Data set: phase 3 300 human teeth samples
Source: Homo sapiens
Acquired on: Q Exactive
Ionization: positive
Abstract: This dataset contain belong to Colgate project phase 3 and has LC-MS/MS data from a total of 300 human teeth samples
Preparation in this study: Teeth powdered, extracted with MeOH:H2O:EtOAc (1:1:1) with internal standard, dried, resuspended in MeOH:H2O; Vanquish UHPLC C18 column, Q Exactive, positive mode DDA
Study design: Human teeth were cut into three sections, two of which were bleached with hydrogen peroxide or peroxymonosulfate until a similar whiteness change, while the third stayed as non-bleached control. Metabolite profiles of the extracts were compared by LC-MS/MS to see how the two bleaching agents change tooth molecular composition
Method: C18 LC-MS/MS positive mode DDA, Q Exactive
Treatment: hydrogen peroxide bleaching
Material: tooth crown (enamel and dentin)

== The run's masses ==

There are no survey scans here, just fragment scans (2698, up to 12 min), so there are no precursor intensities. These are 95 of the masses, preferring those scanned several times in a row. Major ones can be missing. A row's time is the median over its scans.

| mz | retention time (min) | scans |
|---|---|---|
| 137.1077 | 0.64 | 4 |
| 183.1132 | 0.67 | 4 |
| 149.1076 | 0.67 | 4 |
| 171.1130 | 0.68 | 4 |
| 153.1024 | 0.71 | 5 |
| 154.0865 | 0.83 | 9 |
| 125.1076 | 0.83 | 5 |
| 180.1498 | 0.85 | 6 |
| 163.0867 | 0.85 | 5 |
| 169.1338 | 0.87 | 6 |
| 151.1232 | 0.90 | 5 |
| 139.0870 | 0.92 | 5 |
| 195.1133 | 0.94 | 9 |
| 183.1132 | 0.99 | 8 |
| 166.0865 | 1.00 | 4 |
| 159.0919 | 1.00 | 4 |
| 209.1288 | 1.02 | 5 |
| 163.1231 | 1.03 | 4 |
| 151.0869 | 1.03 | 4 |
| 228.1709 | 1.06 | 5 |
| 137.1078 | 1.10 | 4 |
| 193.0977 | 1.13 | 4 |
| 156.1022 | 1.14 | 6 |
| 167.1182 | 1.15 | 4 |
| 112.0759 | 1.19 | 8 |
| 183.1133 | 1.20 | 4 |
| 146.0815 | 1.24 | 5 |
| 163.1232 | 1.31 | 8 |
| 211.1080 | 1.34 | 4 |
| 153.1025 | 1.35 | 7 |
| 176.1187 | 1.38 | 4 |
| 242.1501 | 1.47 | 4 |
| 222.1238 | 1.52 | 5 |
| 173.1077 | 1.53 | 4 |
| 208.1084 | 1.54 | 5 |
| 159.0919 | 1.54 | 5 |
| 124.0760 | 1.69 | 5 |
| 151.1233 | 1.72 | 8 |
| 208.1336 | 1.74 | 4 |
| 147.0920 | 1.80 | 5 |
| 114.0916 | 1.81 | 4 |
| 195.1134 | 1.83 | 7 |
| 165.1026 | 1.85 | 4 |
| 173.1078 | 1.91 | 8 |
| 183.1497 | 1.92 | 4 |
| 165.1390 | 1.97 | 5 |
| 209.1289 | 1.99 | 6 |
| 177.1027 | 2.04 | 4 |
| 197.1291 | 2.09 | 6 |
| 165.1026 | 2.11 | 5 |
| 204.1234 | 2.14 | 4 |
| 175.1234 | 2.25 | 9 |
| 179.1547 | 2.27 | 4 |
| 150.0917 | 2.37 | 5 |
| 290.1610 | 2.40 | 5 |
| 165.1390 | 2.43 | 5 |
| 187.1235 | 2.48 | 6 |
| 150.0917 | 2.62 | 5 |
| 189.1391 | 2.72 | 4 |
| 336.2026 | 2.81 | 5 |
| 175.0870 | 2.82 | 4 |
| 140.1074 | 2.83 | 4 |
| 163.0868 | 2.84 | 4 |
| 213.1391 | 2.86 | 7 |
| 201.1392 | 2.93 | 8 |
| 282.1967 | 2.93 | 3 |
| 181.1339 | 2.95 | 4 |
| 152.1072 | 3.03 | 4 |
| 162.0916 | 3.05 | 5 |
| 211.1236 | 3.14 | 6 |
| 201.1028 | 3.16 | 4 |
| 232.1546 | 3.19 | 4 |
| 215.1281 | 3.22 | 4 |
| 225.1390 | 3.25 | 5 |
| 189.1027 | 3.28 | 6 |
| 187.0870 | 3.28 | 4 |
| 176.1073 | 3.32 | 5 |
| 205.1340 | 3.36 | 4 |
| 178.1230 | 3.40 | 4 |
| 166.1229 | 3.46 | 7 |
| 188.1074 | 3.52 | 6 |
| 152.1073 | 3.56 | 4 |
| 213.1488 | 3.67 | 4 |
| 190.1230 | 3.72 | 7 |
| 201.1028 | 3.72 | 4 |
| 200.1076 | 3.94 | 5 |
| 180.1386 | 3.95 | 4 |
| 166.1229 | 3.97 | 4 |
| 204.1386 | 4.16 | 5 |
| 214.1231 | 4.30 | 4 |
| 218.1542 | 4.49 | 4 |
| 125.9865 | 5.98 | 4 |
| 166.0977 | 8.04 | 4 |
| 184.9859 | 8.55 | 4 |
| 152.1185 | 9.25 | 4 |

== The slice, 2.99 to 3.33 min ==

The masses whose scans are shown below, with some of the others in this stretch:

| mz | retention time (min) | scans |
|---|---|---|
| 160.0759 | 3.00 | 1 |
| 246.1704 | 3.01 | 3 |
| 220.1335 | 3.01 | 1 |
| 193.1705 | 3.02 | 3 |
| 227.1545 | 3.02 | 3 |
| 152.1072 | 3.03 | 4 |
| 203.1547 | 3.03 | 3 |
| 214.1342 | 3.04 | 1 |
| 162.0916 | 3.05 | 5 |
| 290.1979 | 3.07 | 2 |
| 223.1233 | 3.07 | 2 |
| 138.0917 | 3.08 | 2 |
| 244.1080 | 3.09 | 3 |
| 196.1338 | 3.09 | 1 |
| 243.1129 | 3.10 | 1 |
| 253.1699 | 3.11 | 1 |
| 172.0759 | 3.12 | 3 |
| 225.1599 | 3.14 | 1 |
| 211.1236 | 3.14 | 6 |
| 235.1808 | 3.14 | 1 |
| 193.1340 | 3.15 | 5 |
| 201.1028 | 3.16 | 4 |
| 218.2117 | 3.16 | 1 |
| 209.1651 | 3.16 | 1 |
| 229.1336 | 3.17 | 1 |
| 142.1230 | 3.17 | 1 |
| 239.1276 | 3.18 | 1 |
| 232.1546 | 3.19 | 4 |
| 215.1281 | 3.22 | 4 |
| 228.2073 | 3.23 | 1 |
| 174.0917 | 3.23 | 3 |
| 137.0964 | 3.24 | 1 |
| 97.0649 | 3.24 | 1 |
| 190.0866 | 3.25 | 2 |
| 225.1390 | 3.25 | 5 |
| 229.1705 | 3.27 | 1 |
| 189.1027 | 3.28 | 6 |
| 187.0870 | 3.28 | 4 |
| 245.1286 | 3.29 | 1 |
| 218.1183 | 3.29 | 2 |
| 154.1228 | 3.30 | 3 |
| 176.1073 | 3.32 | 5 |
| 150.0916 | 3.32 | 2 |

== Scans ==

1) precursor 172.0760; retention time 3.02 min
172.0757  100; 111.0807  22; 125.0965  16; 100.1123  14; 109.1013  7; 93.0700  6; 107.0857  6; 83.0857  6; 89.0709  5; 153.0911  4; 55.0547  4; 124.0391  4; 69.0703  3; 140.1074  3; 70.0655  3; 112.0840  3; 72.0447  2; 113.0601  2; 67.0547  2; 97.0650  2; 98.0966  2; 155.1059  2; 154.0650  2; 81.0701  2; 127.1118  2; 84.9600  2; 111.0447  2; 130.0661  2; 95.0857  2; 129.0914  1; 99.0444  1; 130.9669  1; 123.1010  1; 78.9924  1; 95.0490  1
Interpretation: Composition C11H10NO+; not identified further. A better scan would help confirm this.

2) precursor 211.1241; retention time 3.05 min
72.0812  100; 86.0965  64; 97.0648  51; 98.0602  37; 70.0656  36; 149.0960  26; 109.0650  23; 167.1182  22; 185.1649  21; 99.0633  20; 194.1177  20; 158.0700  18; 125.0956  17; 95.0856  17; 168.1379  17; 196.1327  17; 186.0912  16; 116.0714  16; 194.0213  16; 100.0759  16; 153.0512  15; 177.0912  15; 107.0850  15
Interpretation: Small ions: 95.0856 C7H11+, 86.0965 C5H12N+, 72.0812 C4H10N+.

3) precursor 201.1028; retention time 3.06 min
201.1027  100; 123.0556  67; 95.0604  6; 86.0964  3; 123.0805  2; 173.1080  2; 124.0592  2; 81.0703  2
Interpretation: C12H13N2O+; most likely C12H12N2O as [M+H]+. No structure assigned. (p = 0.97).
Possible structures for C12H12N2O [M+H]+ (probability):
- 3-benzyl-5-methyl-1H-pyrazin-2-one, Cc1c[nH]c(=O)c(Cc2ccccc2)n1 (0.19)
- Cc1cnc(Cc2ccccc2)c(=O)[nH]1 (in silico) (0.04)
- other (0.77)
Peak assignments:
- 201.1027 = precursor
- 123.0556 = C6H7N2O+ loss of C6H6
- 95.0604 = C5H7N2+

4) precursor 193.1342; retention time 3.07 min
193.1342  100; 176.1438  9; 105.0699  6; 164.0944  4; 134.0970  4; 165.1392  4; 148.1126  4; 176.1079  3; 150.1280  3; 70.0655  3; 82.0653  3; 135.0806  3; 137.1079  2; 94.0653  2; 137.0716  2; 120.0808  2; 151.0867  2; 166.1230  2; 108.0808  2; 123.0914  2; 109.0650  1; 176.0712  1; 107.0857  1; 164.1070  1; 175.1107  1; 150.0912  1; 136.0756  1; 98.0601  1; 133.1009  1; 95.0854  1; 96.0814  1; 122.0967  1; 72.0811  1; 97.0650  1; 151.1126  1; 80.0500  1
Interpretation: Ion formula probably C11H17N2O+. (p = 0.75).
Peak assignments:
- 193.1342 = precursor
- 176.1079 = C11H14NO+ loss of NH3
- 166.1230 = C10H16NO+ loss of HCN
- 165.1392 = C10H17N2+ loss of CO
- 164.1070 = C10H14NO+ loss of CH3N
- 164.0944 = C9H12N2O+•
- 151.1126 = C10H15O+ loss of CH2N2
- 151.0867 = C8H11N2O+ loss of C3H6
- 150.1280 = C10H16N+ loss of HNCO
- 150.0912 = C9H12NO+ loss of C2H5N
- 148.1126 = C10H14N+ loss of CH3NO
- 137.1079 = C8H13N2+ loss of C3H4O
- 137.0716 = C7H9N2O+ loss of C4H8
- 136.0756 = C8H10NO+ loss of C3H7N
- 135.0806 = C9H11O+ loss of C2H6N2
- 134.0970 = C9H12N+ loss of C2H5NO
- 133.1009 = C10H13+ loss of CH4N2O
- 123.0914 = C7H11N2+ loss of C4H6O
- 122.0967 = C8H12N+ loss of C3H5NO
- 120.0808 = C8H10N+ loss of C3H7NO
- 109.0650 = C7H9O+ loss of C4H8N2
- 108.0808 = C7H10N+ loss of C4H7NO
- 107.0857 = C8H11+ loss of C3H6N2O
- 105.0699 = C8H9+ loss of C3H8N2O
- 98.0601 = C5H8NO+ loss of C6H9N
- 97.0650 = C6H9O+ loss of C5H8N2
- 96.0814 = C6H10N+ loss of C5H7NO
- 95.0854 = C7H11+ loss of C4H6N2O
- 94.0653 = C6H8N+ loss of C5H9NO
- 82.0653 = C5H8N+
- 80.0500 = C5H6N+
- 72.0811 = C4H10N+
- 70.0655 = C4H8N+

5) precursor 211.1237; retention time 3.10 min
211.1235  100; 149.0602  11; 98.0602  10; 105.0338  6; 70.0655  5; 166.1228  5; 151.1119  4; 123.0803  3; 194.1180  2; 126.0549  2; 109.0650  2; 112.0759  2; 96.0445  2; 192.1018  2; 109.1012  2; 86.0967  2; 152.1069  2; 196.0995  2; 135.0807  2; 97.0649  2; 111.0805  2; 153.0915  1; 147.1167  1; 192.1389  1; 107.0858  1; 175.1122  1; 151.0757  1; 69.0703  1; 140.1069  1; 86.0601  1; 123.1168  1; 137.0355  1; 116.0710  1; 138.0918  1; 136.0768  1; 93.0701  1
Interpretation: Ion formula probably C14H15N2+. Another ion of the same compound would help confirm this.

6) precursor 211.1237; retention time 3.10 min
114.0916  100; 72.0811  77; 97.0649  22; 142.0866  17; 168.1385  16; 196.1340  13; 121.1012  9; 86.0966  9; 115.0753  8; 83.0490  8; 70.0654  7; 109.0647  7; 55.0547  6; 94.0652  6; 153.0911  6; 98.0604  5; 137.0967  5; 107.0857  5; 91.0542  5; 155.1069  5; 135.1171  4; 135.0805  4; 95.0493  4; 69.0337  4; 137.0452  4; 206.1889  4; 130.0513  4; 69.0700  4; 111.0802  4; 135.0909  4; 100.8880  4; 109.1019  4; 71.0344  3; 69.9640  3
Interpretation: Ion formula probably C14H15N2+. A better scan would help confirm this. Some main peaks are unassigned, so the spectrum may be mixed.

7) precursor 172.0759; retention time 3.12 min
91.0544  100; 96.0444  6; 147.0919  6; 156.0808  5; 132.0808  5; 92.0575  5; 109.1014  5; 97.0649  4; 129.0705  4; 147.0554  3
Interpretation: Composition C11H10NO+; not identified further. (p = 0.99).
Peak assignments:
- 96.0444 = C5H6NO+ loss of C6H4
- 91.0544 = C7H7+ loss of C4H3NO

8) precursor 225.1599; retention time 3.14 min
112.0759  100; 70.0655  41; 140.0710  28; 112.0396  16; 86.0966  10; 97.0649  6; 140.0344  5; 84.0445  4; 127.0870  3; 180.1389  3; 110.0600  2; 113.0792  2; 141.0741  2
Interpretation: Composition C12H21N2O2+; not identified further. (p = 0.99).
Peak assignments:
- 140.0710 = C7H10NO2+ loss of C5H11N
- 112.0759 = C6H10NO+
- 112.0396 = C5H6NO2+
- 97.0649 = C6H9O+
- 86.0966 = C5H12N+
- 84.0445 = C4H6NO+
- 70.0655 = C4H8N+

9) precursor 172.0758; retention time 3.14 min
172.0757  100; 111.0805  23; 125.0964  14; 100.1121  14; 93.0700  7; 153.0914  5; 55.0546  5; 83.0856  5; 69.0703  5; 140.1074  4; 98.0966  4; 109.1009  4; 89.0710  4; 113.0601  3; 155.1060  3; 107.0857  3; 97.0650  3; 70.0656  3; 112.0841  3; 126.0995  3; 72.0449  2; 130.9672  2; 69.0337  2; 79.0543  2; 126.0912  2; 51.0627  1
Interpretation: Composition C11H10NO+; not identified further. Another ion of the same compound would help confirm this.

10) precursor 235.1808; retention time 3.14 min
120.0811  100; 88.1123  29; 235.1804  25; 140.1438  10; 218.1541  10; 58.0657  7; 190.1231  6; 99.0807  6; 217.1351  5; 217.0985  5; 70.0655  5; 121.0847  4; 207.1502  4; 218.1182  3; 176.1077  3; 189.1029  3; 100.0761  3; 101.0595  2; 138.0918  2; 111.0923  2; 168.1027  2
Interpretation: C14H23N2O+; most likely C14H22N2O as [M+H]+. No structure assigned. (p = 0.88). Class: Carboxylic acids and derivatives.
Peak assignments:
- 235.1804 = precursor
- 218.1541 = C14H20NO+ loss of NH3
- 190.1231 = C12H16NO+ loss of C2H7N
- 140.1438 = C9H18N+ loss of C5H5NO
- 120.0811 = C8H10N+
- 99.0807 = C6H11O+
- 88.1123 = C5H14N+
- 70.0655 = C4H8N+
- 58.0657 = C3H8N+

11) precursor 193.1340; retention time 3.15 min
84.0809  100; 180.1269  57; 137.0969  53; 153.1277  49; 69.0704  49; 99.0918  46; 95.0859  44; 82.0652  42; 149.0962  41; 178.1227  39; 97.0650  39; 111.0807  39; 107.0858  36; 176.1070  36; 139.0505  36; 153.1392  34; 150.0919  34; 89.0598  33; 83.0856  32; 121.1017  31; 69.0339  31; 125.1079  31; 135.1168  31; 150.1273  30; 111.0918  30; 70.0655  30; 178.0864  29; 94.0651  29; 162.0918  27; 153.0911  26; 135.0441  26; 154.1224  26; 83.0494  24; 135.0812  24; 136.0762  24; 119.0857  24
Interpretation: C11H17N2O+; most likely C11H16N2O as [M+H]+. No structure assigned. (p = 0.75).
Possible structures for C11H16N2O [M+H]+ (probability):
- Pozanicline, Cc1ncccc1OCC1CCCN1 (0.19)
- other (0.81)
Peak assignments:
- 180.1269 = C10H16N2O+•
- 176.1070 = C11H14NO+ loss of NH3
- 162.0918 = C10H12NO+ loss of CH5N
- 154.1224 = C9H16NO+ loss of C2HN
- 153.1277 = C10H17O+ loss of CN2
- 150.1273 = C10H16N+ loss of HNCO
- 150.0919 = C9H12NO+ loss of C2H5N
- 149.0962 = C10H13O+ loss of CH4N2
- 137.0969 = C9H13O+ loss of C2H4N2
- 136.0762 = C8H10NO+ loss of C3H7N
- 135.1168 = C10H15+ loss of CH2N2O
- 135.0812 = C9H11O+ loss of C2H6N2
- 125.1079 = C7H13N2+ loss of C4H4O
- 121.1017 = C9H13+ loss of C2H4N2O
- 119.0857 = C9H11+ loss of C2H6N2O
- 111.0918 = C6H11N2+ loss of C5H6O
- 111.0807 = C7H11O+ loss of C4H6N2
- 107.0858 = C8H11+ loss of C3H6N2O
- 99.0918 = C5H11N2+ loss of C6H6O
- 97.0650 = C6H9O+ loss of C5H8N2
- 95.0859 = C7H11+ loss of C4H6N2O
- 94.0651 = C6H8N+ loss of C5H9NO
- 84.0809 = C5H10N+
- 83.0856 = C6H11+
- 83.0494 = C5H7O+
- 82.0652 = C5H8N+
- 70.0655 = C4H8N+
- 69.0704 = C5H9+
- 69.0339 = C4H5O+

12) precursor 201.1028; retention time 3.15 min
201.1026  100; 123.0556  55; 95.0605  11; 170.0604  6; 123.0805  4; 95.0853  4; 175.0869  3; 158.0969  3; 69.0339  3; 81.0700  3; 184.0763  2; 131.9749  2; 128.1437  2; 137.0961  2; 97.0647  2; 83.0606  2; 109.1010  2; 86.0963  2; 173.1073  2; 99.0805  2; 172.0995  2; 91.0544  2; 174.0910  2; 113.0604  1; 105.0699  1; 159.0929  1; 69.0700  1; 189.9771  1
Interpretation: Composition C12H13N2O+; not identified further. (p = 0.96).
Peak assignments:
- 201.1026 = precursor
- 184.0763 = C12H10NO+ loss of NH3
- 175.0869 = C10H11N2O+ loss of C2H2
- 170.0604 = C11H8NO+ loss of CH5N
- 158.0969 = C11H12N+ loss of HNCO
- 123.0805 = C8H11O+ loss of C4H2N2
- 123.0556 = C6H7N2O+ loss of C6H6
- 95.0605 = C5H7N2+
- 81.0700 = C6H9+
- 69.0339 = C4H5O+

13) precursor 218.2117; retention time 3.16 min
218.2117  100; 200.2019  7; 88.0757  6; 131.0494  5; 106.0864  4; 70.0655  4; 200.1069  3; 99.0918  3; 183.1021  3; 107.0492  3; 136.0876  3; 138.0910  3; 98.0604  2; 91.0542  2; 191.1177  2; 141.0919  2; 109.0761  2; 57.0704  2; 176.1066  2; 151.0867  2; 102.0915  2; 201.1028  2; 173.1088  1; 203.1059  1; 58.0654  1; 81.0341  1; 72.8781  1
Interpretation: C12H28NO2+; most likely C12H27NO2 as [M+H]+. No structure assigned.

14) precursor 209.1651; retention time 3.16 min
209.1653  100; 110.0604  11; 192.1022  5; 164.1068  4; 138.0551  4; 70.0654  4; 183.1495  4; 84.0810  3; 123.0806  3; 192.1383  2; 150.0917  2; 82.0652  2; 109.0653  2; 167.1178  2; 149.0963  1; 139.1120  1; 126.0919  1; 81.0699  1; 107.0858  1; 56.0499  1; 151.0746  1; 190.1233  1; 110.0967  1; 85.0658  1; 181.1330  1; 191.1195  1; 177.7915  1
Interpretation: C12H21N2O+; most likely C12H17NO as [M+NH4]+. No structure assigned. (p = 0.84).
Peak assignments:
- 209.1653 = precursor
- 192.1383 = C12H18NO+ loss of NH3
- 183.1495 = C10H19N2O+ loss of C2H2
- 181.1330 = C10H17N2O+ loss of C2H4
- 167.1178 = C9H15N2O+ loss of C3H6
- 164.1068 = C10H14NO+ loss of C2H7N
- 150.0917 = C9H12NO+ loss of C3H9N
- 149.0963 = C10H13O+ loss of C2H8N2
- 139.1120 = C9H15O+ loss of C3H6N2
- 126.0919 = C7H12NO+ loss of C5H9N
- 123.0806 = C8H11O+ loss of C4H10N2
- 110.0967 = C7H12N+ loss of C5H9NO
- 110.0604 = C6H8NO+ loss of C6H13N
- 109.0653 = C7H9O+
- 107.0858 = C8H11+
- 85.0658 = C5H9O+
- 84.0810 = C5H10N+
- 82.0652 = C5H8N+
- 81.0699 = C6H9+
- 70.0654 = C4H8N+
- 56.0499 = C3H6N+

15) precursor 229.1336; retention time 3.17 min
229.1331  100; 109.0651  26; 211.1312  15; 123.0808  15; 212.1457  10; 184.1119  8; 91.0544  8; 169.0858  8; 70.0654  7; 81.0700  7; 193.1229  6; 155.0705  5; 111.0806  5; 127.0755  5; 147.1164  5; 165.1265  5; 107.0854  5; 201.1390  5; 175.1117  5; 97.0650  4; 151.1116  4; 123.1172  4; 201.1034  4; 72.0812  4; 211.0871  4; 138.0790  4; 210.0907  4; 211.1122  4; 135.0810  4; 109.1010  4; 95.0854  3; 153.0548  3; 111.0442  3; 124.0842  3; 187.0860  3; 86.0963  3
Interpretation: C14H17N2O+; most likely C14H16N2O as [M+H]+. No structure assigned. (p = 0.93).
Peak assignments:
- 229.1331 = precursor
- 201.1390 = C13H17N2+ loss of CO
- 201.1034 = C12H13N2O+ loss of C2H4
- 184.1119 = C13H14N+ loss of CH3NO
- 175.1117 = C12H15O+ loss of C2H2N2
- 151.1116 = C10H15O+ loss of C4H2N2
- 147.1164 = C11H15+ loss of C3H2N2O
- 138.0790 = C7H10N2O+•
- 135.0810 = C9H11O+ loss of C5H6N2
- 123.0808 = C8H11O+
- 111.0806 = C7H11O+
- 109.1010 = C8H13+
- 109.0651 = C7H9O+
- 107.0854 = C8H11+
- 97.0650 = C6H9O+
- 95.0854 = C7H11+
- 91.0544 = C7H7+
- 86.0963 = C5H12N+
- 81.0700 = C6H9+
- 72.0812 = C4H10N+
- 70.0654 = C4H8N+

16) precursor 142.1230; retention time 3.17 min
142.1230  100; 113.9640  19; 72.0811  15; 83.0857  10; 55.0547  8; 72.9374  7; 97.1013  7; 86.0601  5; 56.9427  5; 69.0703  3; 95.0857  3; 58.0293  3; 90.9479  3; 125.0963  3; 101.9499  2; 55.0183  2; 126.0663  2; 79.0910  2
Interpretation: C8H16NO+; most likely C8H15NO as [M+H]+. No structure assigned. (p = 0.79).
Peak assignments:
- 142.1230 = precursor
- 125.0963 = C8H13O+ loss of NH3
- 97.1013 = C7H13+ loss of CH3NO
- 95.0857 = C7H11+ loss of CH5NO
- 86.0601 = C4H8NO+ loss of C4H8
- 83.0857 = C6H11+ loss of C2H5NO
- 72.0811 = C4H10N+ loss of C4H6O
- 69.0703 = C5H9+ loss of C3H7NO
- 58.0293 = C2H4NO+ loss of C6H12
- 55.0547 = C4H7+ loss of C4H9NO
- 55.0183 = C3H3O+ loss of C5H13N

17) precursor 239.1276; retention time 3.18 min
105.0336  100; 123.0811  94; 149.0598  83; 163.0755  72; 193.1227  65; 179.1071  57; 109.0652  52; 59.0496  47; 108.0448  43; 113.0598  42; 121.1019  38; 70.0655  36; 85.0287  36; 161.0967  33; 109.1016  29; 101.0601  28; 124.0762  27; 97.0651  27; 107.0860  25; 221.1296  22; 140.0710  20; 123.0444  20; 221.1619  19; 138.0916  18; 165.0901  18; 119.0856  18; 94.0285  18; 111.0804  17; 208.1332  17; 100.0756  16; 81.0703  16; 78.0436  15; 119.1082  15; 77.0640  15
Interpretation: Neutral losses: CH2O2 to 193.1227, C2H4O2 to 179.1071, C5H8O4 to 107.0860. Small ions: 123.0811 C8H11O+, 123.0444 C7H7O2+, 121.1019 C9H13+, 119.0856 C9H11+, 113.0598 C6H9O2+, 111.0804 C7H11O+, 109.1016 C8H13+, 109.0652 C7H9O+, 107.0860 C8H11+, 101.0601 C5H9O2+, 97.0651 C6H9O+, 85.0287 C4H5O2+, 81.0703 C6H9+, 70.0655 C4H8N+, 59.0496 C3H7O+.

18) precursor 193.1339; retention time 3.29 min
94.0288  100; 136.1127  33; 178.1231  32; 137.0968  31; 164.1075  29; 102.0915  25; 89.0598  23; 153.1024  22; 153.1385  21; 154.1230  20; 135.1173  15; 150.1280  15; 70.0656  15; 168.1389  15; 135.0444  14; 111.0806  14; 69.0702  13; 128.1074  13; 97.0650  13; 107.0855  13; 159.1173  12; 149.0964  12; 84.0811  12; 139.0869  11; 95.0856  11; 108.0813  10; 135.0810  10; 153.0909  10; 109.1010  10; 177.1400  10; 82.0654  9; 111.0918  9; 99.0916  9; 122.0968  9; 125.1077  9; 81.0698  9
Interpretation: C11H17N2O+; most likely C11H16N2O as [M+H]+. No structure assigned. A better scan would help confirm this. (p = 0.70).
Possible structures for C11H16N2O [M+H]+ (probability):
- Pozanicline, Cc1ncccc1OCC1CCCN1 (0.14)
- other (0.86)
Peak assignments:
- 164.1075 = C10H14NO+ loss of CH3N
- 154.1230 = C9H16NO+ loss of C2HN
- 153.1024 = C8H13N2O+ loss of C3H4
- 150.1280 = C10H16N+ loss of HNCO
- 149.0964 = C10H13O+ loss of CH4N2
- 139.0869 = C7H11N2O+ loss of C4H6
- 137.0968 = C9H13O+ loss of C2H4N2
- 136.1127 = C9H14N+ loss of C2H3NO
- 135.1173 = C10H15+ loss of CH2N2O
- 135.0810 = C9H11O+ loss of C2H6N2
- 128.1074 = C7H14NO+ loss of C4H3N
- 125.1077 = C7H13N2+ loss of C4H4O
- 122.0968 = C8H12N+ loss of C3H5NO
- 111.0918 = C6H11N2+ loss of C5H6O
- 111.0806 = C7H11O+ loss of C4H6N2
- 109.1010 = C8H13+ loss of C3H4N2O
- 108.0813 = C7H10N+ loss of C4H7NO
- 107.0855 = C8H11+ loss of C3H6N2O
- 102.0915 = C5H12NO+ loss of C6H5N
- 99.0916 = C5H11N2+ loss of C6H6O
- 97.0650 = C6H9O+ loss of C5H8N2
- 95.0856 = C7H11+ loss of C4H6N2O
- 94.0288 = C5H4NO+ loss of C6H13N
- 84.0811 = C5H10N+
- 82.0654 = C5H8N+
- 81.0698 = C6H9+
- 70.0656 = C4H8N+
- 69.0702 = C5H9+

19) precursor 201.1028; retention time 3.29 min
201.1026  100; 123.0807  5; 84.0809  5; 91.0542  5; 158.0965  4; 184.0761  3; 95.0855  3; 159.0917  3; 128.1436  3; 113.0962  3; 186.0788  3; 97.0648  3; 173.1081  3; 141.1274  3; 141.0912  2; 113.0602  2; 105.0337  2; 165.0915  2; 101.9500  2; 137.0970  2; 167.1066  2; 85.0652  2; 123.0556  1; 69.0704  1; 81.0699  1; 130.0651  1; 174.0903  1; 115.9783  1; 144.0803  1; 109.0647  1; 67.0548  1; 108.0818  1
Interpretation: Precursor ion composition C12H13N2O+; no structure assigned.
Peak assignments:
- 201.1026 = precursor
- 186.0788 = C11H10N2O+•
- 184.0761 = C12H10NO+ loss of NH3
- 173.1081 = C11H13N2+ loss of CO
- 159.0917 = C10H11N2+ loss of C2H2O
- 158.0965 = C11H12N+ loss of HNCO
- 144.0803 = C10H10N+ loss of C2H3NO
- 130.0651 = C9H8N+ loss of C3H5NO
- 123.0807 = C8H11O+ loss of C4H2N2
- 123.0556 = C6H7N2O+ loss of C6H6
- 109.0647 = C7H9O+ loss of C5H4N2
- 108.0818 = C7H10N+ loss of C5H3NO
- 105.0337 = C7H5O+ loss of C5H8N2
- 97.0648 = C6H9O+
- 91.0542 = C7H7+
- 85.0652 = C5H9O+
- 81.0699 = C6H9+
- 69.0704 = C5H9+
- 67.0548 = C5H7+

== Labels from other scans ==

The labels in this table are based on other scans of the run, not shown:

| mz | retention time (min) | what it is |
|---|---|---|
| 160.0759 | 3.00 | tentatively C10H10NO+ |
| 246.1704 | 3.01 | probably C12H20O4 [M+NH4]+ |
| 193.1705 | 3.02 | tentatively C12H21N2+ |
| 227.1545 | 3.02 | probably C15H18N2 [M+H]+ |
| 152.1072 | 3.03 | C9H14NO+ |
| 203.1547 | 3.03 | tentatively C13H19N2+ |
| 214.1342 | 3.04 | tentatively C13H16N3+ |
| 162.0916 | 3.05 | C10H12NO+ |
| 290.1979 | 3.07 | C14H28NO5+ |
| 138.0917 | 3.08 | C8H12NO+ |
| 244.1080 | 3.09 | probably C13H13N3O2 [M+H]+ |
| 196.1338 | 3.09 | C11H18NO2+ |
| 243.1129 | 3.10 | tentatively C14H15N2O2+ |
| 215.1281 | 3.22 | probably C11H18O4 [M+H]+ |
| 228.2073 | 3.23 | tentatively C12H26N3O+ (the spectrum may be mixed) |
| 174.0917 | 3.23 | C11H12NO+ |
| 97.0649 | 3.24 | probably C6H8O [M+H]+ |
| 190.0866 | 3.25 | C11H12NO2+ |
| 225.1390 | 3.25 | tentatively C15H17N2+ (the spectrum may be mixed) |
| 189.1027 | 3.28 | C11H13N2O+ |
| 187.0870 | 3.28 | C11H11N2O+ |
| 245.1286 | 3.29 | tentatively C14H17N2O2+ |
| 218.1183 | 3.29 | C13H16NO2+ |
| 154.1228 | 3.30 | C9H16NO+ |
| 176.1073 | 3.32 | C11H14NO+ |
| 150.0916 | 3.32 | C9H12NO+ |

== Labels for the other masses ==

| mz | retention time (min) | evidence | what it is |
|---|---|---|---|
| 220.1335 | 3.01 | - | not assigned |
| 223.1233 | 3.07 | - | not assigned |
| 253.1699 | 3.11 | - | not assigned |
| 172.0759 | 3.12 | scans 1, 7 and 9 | probably C11H10NO+ |
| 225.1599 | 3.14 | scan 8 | C12H21N2O2+ |
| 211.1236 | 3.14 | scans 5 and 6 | tentatively C14H15N2+ |
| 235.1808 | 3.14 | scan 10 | probably C14H22N2O [M+H]+ |
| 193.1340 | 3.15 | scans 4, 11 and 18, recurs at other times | probably C11H16N2O [M+H]+ (perhaps background, or a peak's tail) |
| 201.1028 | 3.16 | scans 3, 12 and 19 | probably C12H12N2O [M+H]+ |
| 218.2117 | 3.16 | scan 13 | probably C12H27NO2 [M+H]+ |
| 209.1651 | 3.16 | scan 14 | probably C12H17NO [M+NH4]+ |
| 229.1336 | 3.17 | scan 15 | probably C14H16N2O [M+H]+ |
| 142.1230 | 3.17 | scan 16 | probably C8H15NO [M+H]+ |
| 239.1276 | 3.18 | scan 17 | not assigned |
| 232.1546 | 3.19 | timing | probably [M+NH4]+ of the molecule that gives 215.1281 (C11H18O4) |
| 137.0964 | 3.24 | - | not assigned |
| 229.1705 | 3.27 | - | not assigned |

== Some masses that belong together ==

- At 3.22 min, 2 masses probably come from one molecule, C11H18O4: 215.1281 [M+H]+ and 232.1546 [M+NH4]+.